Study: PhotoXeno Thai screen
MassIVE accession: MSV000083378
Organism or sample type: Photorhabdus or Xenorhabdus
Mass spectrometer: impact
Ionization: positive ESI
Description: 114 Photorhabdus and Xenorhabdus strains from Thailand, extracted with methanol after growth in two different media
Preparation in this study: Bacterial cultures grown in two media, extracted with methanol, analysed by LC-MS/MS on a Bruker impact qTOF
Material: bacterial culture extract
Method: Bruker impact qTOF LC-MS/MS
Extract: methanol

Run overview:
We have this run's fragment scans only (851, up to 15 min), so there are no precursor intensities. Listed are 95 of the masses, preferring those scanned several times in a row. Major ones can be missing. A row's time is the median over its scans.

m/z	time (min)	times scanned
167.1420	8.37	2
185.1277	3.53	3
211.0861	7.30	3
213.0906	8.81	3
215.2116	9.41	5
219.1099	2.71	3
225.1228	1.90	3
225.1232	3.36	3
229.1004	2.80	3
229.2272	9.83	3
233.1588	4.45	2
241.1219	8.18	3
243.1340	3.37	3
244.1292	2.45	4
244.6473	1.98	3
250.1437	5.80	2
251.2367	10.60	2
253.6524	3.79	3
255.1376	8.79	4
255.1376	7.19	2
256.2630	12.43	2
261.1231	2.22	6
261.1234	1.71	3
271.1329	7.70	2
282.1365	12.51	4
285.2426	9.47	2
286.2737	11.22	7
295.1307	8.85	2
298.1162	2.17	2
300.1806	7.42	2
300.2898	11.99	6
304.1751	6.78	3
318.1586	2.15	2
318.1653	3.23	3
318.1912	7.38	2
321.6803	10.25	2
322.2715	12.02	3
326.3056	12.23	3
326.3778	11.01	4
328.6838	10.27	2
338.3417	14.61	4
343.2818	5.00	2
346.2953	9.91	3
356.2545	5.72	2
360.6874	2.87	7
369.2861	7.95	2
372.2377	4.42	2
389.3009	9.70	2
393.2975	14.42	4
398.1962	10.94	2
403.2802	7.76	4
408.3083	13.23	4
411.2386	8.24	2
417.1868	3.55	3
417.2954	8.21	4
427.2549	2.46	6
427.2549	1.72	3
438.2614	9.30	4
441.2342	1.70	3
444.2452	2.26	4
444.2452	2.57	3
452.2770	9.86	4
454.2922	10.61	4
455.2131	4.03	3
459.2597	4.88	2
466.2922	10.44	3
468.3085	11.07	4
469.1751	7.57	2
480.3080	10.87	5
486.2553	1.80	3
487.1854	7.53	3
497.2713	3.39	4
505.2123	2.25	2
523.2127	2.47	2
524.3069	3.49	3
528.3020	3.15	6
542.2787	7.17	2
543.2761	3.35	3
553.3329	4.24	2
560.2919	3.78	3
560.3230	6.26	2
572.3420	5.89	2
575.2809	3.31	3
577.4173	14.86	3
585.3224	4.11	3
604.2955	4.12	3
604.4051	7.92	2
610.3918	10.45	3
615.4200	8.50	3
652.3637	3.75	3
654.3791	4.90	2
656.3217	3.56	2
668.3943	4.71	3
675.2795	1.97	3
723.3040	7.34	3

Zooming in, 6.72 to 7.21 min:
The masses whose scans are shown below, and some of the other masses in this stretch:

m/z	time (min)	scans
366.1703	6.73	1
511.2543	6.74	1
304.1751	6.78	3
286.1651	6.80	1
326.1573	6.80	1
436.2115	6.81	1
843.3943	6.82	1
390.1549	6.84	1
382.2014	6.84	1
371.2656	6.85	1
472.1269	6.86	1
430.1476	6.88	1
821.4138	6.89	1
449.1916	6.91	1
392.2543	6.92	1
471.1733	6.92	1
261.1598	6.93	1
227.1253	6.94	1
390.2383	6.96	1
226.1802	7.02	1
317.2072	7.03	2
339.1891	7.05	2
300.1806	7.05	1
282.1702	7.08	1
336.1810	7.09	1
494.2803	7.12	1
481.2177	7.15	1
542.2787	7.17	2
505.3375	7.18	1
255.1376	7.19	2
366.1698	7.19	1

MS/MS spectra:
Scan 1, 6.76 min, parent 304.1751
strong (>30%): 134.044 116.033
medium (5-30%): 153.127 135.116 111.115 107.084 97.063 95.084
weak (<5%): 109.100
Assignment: Likely formula C14H25NO6 ([M+H]+, ion C14H26NO6+). Class: Carboxylic acids and derivatives.
Candidates for C14H25NO6 [M+H]+, with the chance of each:
  3-hydroxydecanoyl aspartic acid, CCCCCCCC(O)CC(=O)NC(CC(=O)O)C(=O)O (in silico), p=15%
  none of these, p=85%
Fragment ions:
  m/z 153.127 C10H17O+ (C4H9NO5 lost)
  m/z 135.116 C10H15+ (C4H11NO6 lost)
  m/z 134.044 C4H8NO4+ (C10H18O2 lost)
  m/z 116.033 C4H6NO3+ (C10H20O3 lost)
  m/z 111.115 C8H15+ (C6H11NO6 lost)
  m/z 107.084 C8H11+ (C6H15NO6 lost)
  m/z 97.063 C6H9O+
  m/z 95.084 C7H11+

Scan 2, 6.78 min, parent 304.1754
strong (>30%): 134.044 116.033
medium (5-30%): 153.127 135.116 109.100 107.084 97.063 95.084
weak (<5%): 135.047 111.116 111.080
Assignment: Likely formula C14H25NO6 ([M+H]+, ion C14H26NO6+).
Candidates for C14H25NO6 [M+H]+, with the chance of each:
  3-hydroxydecanoyl aspartic acid, CCCCCCCC(O)CC(=O)NC(CC(=O)O)C(=O)O (in silico), p=15%
  none of these, p=85%
Fragment ions:
  m/z 153.127 C10H17O+ (C4H9NO5 lost)
  m/z 135.116 C10H15+ (C4H11NO6 lost)
  m/z 134.044 C4H8NO4+ (C10H18O2 lost)
  m/z 116.033 C4H6NO3+ (C10H20O3 lost)
  m/z 109.100 C8H13+ (C6H13NO6 lost)
  m/z 107.084 C8H11+ (C6H15NO6 lost)
  m/z 97.063 C6H9O+
  m/z 95.084 C7H11+

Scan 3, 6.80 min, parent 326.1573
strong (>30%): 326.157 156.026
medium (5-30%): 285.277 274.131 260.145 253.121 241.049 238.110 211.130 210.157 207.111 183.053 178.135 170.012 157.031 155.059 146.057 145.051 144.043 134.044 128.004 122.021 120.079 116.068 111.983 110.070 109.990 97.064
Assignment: Comes out with scan 1, and the two masses fit one molecule, C14H25NO6, as [M+H]+ there and [M+Na]+ here. So this ion is probably C14H25NNaO6+.
Fragment ions:
  m/z 326.157 precursor
  m/z 146.057 C7H9NNaO+ (C7H16O5 lost)
  m/z 144.043 C9H6NO+
  m/z 134.044 C4H8NO4+ (C10H17NaO2 lost)
  m/z 116.068 C5H10NO2+
  m/z 97.064 C6H9O+

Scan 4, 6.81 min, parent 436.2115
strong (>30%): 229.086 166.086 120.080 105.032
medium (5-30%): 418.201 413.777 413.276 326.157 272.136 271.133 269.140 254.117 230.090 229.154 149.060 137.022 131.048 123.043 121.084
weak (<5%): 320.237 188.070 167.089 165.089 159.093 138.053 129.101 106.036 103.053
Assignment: Candidate ion formulas, none certain: C26H30NO5+, score 0.73; C23H34NO5S+, score 0.17. If C26H30NO5+: assigned ions: 418.201 C26H28NO4+, 271.133 C17H19O3+, 254.117 C16H16NO2+, 229.086 C14H13O3+, 188.070 C11H10NO2+, 166.086 C9H12NO2+, 149.060 C9H9O2+, 137.022 C7H5O3+, 131.048 C9H7O+, 123.043 C7H7O2+, 105.032 C7H5O+. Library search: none.

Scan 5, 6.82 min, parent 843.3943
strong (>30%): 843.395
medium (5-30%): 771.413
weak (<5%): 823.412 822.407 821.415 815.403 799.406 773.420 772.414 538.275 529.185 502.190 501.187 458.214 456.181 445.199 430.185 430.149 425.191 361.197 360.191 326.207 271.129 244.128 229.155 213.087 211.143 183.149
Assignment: Tentative composition C41H56N8NaO10+. This ion alone may not settle the call.
Fragment ions:
  m/z 843.395 precursor
  m/z 815.403 C40H56N8NaO9+ (CO lost)
  m/z 799.406 C40H56N8NaO8+ (CO2 lost)
  m/z 183.149 C10H19N2O+

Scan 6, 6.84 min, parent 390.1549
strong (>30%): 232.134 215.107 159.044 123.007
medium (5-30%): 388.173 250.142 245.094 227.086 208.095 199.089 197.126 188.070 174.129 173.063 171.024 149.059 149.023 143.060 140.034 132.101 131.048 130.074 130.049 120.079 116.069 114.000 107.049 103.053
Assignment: Likely formula C20H23NO7 ([M+H]+, ion C20H24NO7+).
Candidates for C20H23NO7 [M+H]+, with the chance of each:
  AI-77-F, CC(C)CC(NC(=O)C(O)C1C=CC(=O)O1)C1Cc2cccc(O)c2C(=O)O1, p=44%
  none of these, p=56%
Fragment ions:
  m/z 250.142 C14H20NO3+ (C6H4O4 lost)
  m/z 245.094 C18H13O+
  m/z 232.134 C14H18NO2+ (C6H6O5 lost)
  m/z 227.086 C18H11+
  m/z 215.107 C14H15O2+ (C6H9NO5 lost)
  m/z 208.095 C11H14NO3+ (C9H10O4 lost)
  m/z 188.070 C11H10NO2+
  m/z 159.044 C10H7O2+
  m/z 149.059 C9H9O2+
  m/z 149.023 C8H5O3+
  m/z 140.034 C6H6NO3+
  m/z 132.101 C6H14NO2+
  m/z 131.048 C9H7O+
  m/z 130.049 C5H8NO3+
  m/z 116.069 C5H10NO2+
  m/z 107.049 C7H7O+
  m/z 103.053 C8H7+

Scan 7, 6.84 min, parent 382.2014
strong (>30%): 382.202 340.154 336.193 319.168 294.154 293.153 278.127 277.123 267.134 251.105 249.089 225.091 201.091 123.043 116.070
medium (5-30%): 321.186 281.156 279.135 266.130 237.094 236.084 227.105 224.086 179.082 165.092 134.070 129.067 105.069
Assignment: Precursor loses C3H6 to 340.154, CH2O2 to 336.193. Low-mass fragments fit 116.070 C5H10NO2+. No formula scored well. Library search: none.

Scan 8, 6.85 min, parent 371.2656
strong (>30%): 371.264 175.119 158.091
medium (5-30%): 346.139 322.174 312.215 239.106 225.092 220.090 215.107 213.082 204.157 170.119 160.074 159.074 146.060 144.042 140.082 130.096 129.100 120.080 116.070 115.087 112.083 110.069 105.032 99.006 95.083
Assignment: Likely formula C18H34N4O4 ([M+H]+, ion C18H35N4O4+). A better scan would help confirm this.
Fragment ions:
  m/z 371.264 precursor
  m/z 312.215 C17H30NO4+ (CH5N3 lost)
  m/z 204.157 C10H22NO3+ (C8H13N3O lost)
  m/z 175.119 C6H15N4O2+ (C12H20O2 lost)
  m/z 160.074 C10H10NO+
  m/z 159.074 C6H11N2O3+
  m/z 158.091 C6H12N3O2+
  m/z 146.060 C9H8NO+
  m/z 130.096 C5H12N3O+
  m/z 129.100 C6H13N2O+
  m/z 116.070 C5H10NO2+
  m/z 115.087 C5H11N2O+
  m/z 110.069 C5H8N3+
  m/z 95.083 C7H11+

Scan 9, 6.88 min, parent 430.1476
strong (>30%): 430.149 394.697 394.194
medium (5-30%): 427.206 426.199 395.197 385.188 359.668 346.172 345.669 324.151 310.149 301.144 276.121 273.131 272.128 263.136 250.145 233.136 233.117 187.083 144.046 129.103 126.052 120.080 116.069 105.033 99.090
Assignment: Low-mass fragments fit 116.069 C5H10NO2+, 99.090 C5H11N2+. No formula scored well. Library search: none.

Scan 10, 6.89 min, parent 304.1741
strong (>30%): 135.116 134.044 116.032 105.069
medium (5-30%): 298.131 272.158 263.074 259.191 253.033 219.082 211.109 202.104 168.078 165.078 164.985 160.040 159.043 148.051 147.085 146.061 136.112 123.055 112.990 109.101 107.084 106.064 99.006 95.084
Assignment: Likely formula C14H25NO6 ([M+H]+, ion C14H26NO6+). Class: Carboxylic acids and derivatives. A better scan would help confirm this.
Candidates for C14H25NO6 [M+H]+, with the chance of each:
  3-hydroxydecanoyl aspartic acid, CCCCCCCC(O)CC(=O)NC(CC(=O)O)C(=O)O (in silico), p=12%
  none of these, p=88%
Fragment ions:
  m/z 202.104 C9H16NO4+ (C5H10O2 lost)
  m/z 159.043 C10H7O2+
  m/z 146.061 C9H8NO+
  m/z 136.112 C9H14N+ (C5H12O6 lost)
  m/z 135.116 C10H15+ (C4H11NO6 lost)
  m/z 134.044 C4H8NO4+ (C10H18O2 lost)
  m/z 116.032 C4H6NO3+ (C10H20O3 lost)
  m/z 109.101 C8H13+ (C6H13NO6 lost)
  m/z 107.084 C8H11+ (C6H15NO6 lost)
  m/z 106.064 C7H8N+
  m/z 105.069 C8H9+
  m/z 99.006 C4H3O3+
  m/z 95.084 C7H11+

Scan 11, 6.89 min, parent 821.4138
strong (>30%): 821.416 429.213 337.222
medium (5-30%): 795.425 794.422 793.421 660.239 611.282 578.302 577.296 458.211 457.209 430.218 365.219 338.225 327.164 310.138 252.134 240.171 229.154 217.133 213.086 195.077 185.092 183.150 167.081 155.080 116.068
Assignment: Likely formula C41H56N8O10 ([M+H]+, ion C41H57N8O10+). Class: Carboxylic acids and derivatives.
Fragment ions:
  m/z 821.416 precursor
  m/z 793.421 C40H57N8O9+ (CO lost)
  m/z 217.133 C13H17N2O+
  m/z 185.092 C8H13N2O3+
  m/z 183.150 C10H19N2O+
  m/z 167.081 C8H11N2O2+
  m/z 155.080 C7H11N2O2+

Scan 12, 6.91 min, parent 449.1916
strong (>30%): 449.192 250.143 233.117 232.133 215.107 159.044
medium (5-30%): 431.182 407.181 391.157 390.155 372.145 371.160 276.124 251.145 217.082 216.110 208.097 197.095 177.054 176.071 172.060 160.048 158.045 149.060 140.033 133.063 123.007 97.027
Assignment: [M+H]+ of C22H28N2O8; a weak lead is CC(=O)NC1CC(=O)OC1C(O)C(=O)NC(CC(C)C)C1Cc2cccc(O)c2C(=O)O1 or something close to it.
Candidates for C22H28N2O8 [M+H]+, with the chance of each:
  CC(=O)NC1CC(=O)OC1C(O)C(=O)NC(CC(C)C)C1Cc2cccc(O)c2C(=O)O1, p=42%
  none of these, p=58%
Fragment ions:
  m/z 449.192 precursor
  m/z 431.182 C22H27N2O7+ (H2O lost)
  m/z 407.181 C20H27N2O7+ (C2H2O lost)
  m/z 390.155 C20H24NO7+ (C2H5NO lost)
  m/z 372.145 C20H22NO6+ (C2H7NO2 lost)
  m/z 371.160 C20H23N2O5+ (C2H6O3 lost)
  m/z 276.124 C15H18NO4+ (C7H11NO4 lost)
  m/z 250.143 C14H20NO3+ (C8H9NO5 lost)
  m/z 233.117 C14H17O3+
  m/z 232.133 C14H18NO2+
  m/z 215.107 C14H15O2+
  m/z 208.097 C11H14NO3+
  m/z 197.095 C14H13O+
  m/z 177.054 C10H9O3+
  m/z 176.071 C10H10NO2+
  m/z 172.060 C7H10NO4+
  m/z 159.044 C10H7O2+
  m/z 158.045 C6H8NO4+
  m/z 149.060 C9H9O2+
  m/z 140.033 C6H6NO3+
  m/z 133.063 C9H9O+
  m/z 97.027 C5H5O2+

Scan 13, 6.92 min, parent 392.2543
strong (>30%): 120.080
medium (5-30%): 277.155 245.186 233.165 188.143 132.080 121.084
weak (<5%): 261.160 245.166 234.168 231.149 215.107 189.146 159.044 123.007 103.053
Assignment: [M+H]+ of C21H33N3O4; a weak lead is Phe-Leu-Ile, CCC(C)C(NC(=O)C(CC(C)C)NC(=O)C(N)Cc1ccccc1)C(=O)O or something close to it. Class: Polypeptides.
Candidates for C21H33N3O4 [M+H]+, with the chance of each:
  Phe-Leu-Ile, CCC(C)C(NC(=O)C(CC(C)C)NC(=O)C(N)Cc1ccccc1)C(=O)O, p=7%
  Phe-Leu-Leu, CC(C)CC(NC(=O)C(CC(C)C)NC(=O)C(N)Cc1ccccc1)C(=O)O, p=4%
  Phe-Ile-Ile, CCC(C)C(NC(=O)C(NC(=O)C(N)Cc1ccccc1)C(C)CC)C(=O)O, p=4%
  none of these, p=85%
Fragment ions:
  m/z 233.165 C14H21N2O+ (C7H13NO3 lost)
  m/z 215.107 C14H15O2+ (C7H19N3O2 lost)
  m/z 188.143 C13H18N+
  m/z 159.044 C10H7O2+
  m/z 132.080 C9H10N+

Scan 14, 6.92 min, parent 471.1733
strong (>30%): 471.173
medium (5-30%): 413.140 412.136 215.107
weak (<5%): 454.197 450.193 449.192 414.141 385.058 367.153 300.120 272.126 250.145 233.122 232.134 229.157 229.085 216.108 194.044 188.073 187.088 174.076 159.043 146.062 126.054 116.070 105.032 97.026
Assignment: Elutes with scan 12, and the two masses fit one molecule, C22H28N2O8, as [M+H]+ there and [M+Na]+ here. [M+Na]+ of C22H28N2O8; a weak lead is CC(=O)NC1CC(=O)OC1C(O)C(=O)NC(CC(C)C)C1Cc2cccc(O)c2C(=O)O1 or something close to it. This ion alone may not settle the call.
Fragment ions:
  m/z 471.173 precursor
  m/z 385.058 C16H14N2NaO8+ (C6H14 lost)
  m/z 233.122 C11H18N2NaO2+
  m/z 232.134 C14H18NO2+
  m/z 229.157 C16H21O+
  m/z 229.085 C14H13O3+
  m/z 215.107 C14H15O2+
  m/z 194.044 C9H8NO4+
  m/z 174.076 C7H12NO4+
  m/z 159.043 C10H7O2+
  m/z 126.054 C6H8NO2+
  m/z 116.070 C5H10NO2+

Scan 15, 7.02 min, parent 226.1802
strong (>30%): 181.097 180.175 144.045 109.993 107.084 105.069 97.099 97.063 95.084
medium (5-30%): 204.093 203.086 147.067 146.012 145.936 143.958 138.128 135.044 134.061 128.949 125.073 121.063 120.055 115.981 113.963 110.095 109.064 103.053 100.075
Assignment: Precursor loses CH2O2 to 180.175. Low-mass fragments fit 138.128 C9H16N+, 97.099 C7H13+. No formula scored well. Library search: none.

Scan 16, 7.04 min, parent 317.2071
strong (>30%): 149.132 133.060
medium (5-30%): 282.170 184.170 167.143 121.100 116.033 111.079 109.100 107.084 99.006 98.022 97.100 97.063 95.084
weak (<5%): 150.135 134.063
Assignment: Low-mass fragments fit 116.033 C4H6NO3+, 97.100 C7H13+. Candidate ion formulas, none certain: C15H29N2O5+, score 0.10. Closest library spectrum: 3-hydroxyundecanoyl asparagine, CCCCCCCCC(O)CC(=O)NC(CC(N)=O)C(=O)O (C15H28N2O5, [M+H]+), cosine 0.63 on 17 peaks; too weak to name it.

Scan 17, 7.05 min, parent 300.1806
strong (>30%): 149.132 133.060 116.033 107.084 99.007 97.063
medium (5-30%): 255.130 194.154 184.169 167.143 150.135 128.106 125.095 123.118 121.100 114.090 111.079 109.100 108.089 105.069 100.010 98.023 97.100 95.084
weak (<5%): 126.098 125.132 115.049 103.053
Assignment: Tentative composition C15H26NO5+. A better scan would help confirm this.
Fragment ions:
  m/z 194.154 C12H20NO+ (C3H6O4 lost)
  m/z 184.169 C11H22NO+ (C4H4O4 lost)
  m/z 167.143 C11H19O+ (C4H7NO4 lost)
  m/z 149.132 C11H17+ (C4H9NO5 lost)
  m/z 128.106 C7H14NO+ (C8H12O4 lost)
  m/z 125.132 C9H17+ (C6H9NO5 lost)
  m/z 125.095 C8H13O+ (C7H13NO4 lost)
  m/z 121.100 C9H13+ (C6H13NO5 lost)
  m/z 116.033 C4H6NO3+ (C11H20O2 lost)
  m/z 114.090 C6H12NO+ (C9H14O4 lost)
  m/z 111.079 C7H11O+ (C8H15NO4 lost)
  m/z 109.100 C8H13+ (C7H13NO5 lost)
  m/z 107.084 C8H11+ (C7H15NO5 lost)
  m/z 105.069 C8H9+ (C7H17NO5 lost)
  m/z 103.053 C8H7+
  m/z 99.007 C4H3O3+
  m/z 98.023 C4H4NO2+
  m/z 97.100 C7H13+
  m/z 97.063 C6H9O+
  m/z 95.084 C7H11+

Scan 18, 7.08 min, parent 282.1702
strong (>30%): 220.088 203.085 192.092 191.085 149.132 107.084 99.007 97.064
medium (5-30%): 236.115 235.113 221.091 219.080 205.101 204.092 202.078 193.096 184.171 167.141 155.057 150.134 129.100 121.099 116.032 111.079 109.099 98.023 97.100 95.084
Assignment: Low-mass fragments fit 149.132 C11H17+, 116.032 C4H6NO3+, 97.100 C7H13+. No formula scored well. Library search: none.

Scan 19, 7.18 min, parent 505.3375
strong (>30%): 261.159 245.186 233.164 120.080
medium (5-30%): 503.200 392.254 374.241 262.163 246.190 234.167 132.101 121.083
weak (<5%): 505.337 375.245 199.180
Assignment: Likely formula C27H44N4O5 ([M+H]+, ion C27H45N4O5+).
Fragment ions:
  m/z 505.337 precursor
  m/z 233.164 C14H21N2O+
  m/z 132.101 C6H14NO2+

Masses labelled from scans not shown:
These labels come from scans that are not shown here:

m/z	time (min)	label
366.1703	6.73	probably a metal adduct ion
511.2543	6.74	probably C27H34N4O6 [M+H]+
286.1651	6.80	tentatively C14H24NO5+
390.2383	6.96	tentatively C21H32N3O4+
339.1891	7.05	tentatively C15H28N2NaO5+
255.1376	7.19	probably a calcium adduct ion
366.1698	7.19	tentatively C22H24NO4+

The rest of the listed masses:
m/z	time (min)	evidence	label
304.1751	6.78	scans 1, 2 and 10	probably C14H25NO6 [M+H]+
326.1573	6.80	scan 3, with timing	probably [M+Na]+ of the molecule that gives 304.1751 (C14H25NO6)
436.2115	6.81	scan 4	unlabelled
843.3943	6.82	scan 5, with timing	probably [M+Na]+ of the molecule that gives 821.4138 (C41H56N8O10)
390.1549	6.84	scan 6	probably C20H23NO7 [M+H]+
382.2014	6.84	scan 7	unlabelled
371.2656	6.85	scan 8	probably C18H34N4O4 [M+H]+
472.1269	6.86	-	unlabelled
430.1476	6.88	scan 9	unlabelled
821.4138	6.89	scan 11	probably C41H56N8O10 [M+H]+
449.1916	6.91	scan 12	tentatively CC(=O)NC1CC(=O)OC1C(O)C(=O)NC(CC(C)C)C1Cc2cccc(O)c2C(=O)O1 or an isomer, C22H28N2O8 [M+H]+
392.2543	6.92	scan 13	tentatively Phe-Leu-Ile or an isomer, C21H33N3O4 [M+H]+
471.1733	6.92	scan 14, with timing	probably [M+Na]+ of the molecule that gives 449.1916 (C22H28N2O8)
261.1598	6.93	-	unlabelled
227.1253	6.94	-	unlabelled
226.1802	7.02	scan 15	unlabelled
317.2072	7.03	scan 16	unlabelled
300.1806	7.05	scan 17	tentatively C15H26NO5+
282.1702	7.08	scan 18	unlabelled
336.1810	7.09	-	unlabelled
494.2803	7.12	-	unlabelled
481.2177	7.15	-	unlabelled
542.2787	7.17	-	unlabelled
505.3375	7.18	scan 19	probably C27H44N4O5 [M+H]+

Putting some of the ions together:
- At 6.78 min, 2 masses probably come from one molecule, C14H25NO6: 304.1751 [M+H]+ and 326.1573 [M+Na]+.
- At 6.89 min, 2 masses probably come from one molecule, C41H56N8O10: 821.4138 [M+H]+ and 843.3943 [M+Na]+.
- At 6.91 min, 2 masses probably come from one molecule, tentatively CC(=O)NC1CC(=O)OC1C(O)C(=O)NC(CC(C)C)C1Cc2cccc(O)c2C(=O)O1 or an isomer (C22H28N2O8): 449.1916 [M+H]+ and 471.1733 [M+Na]+.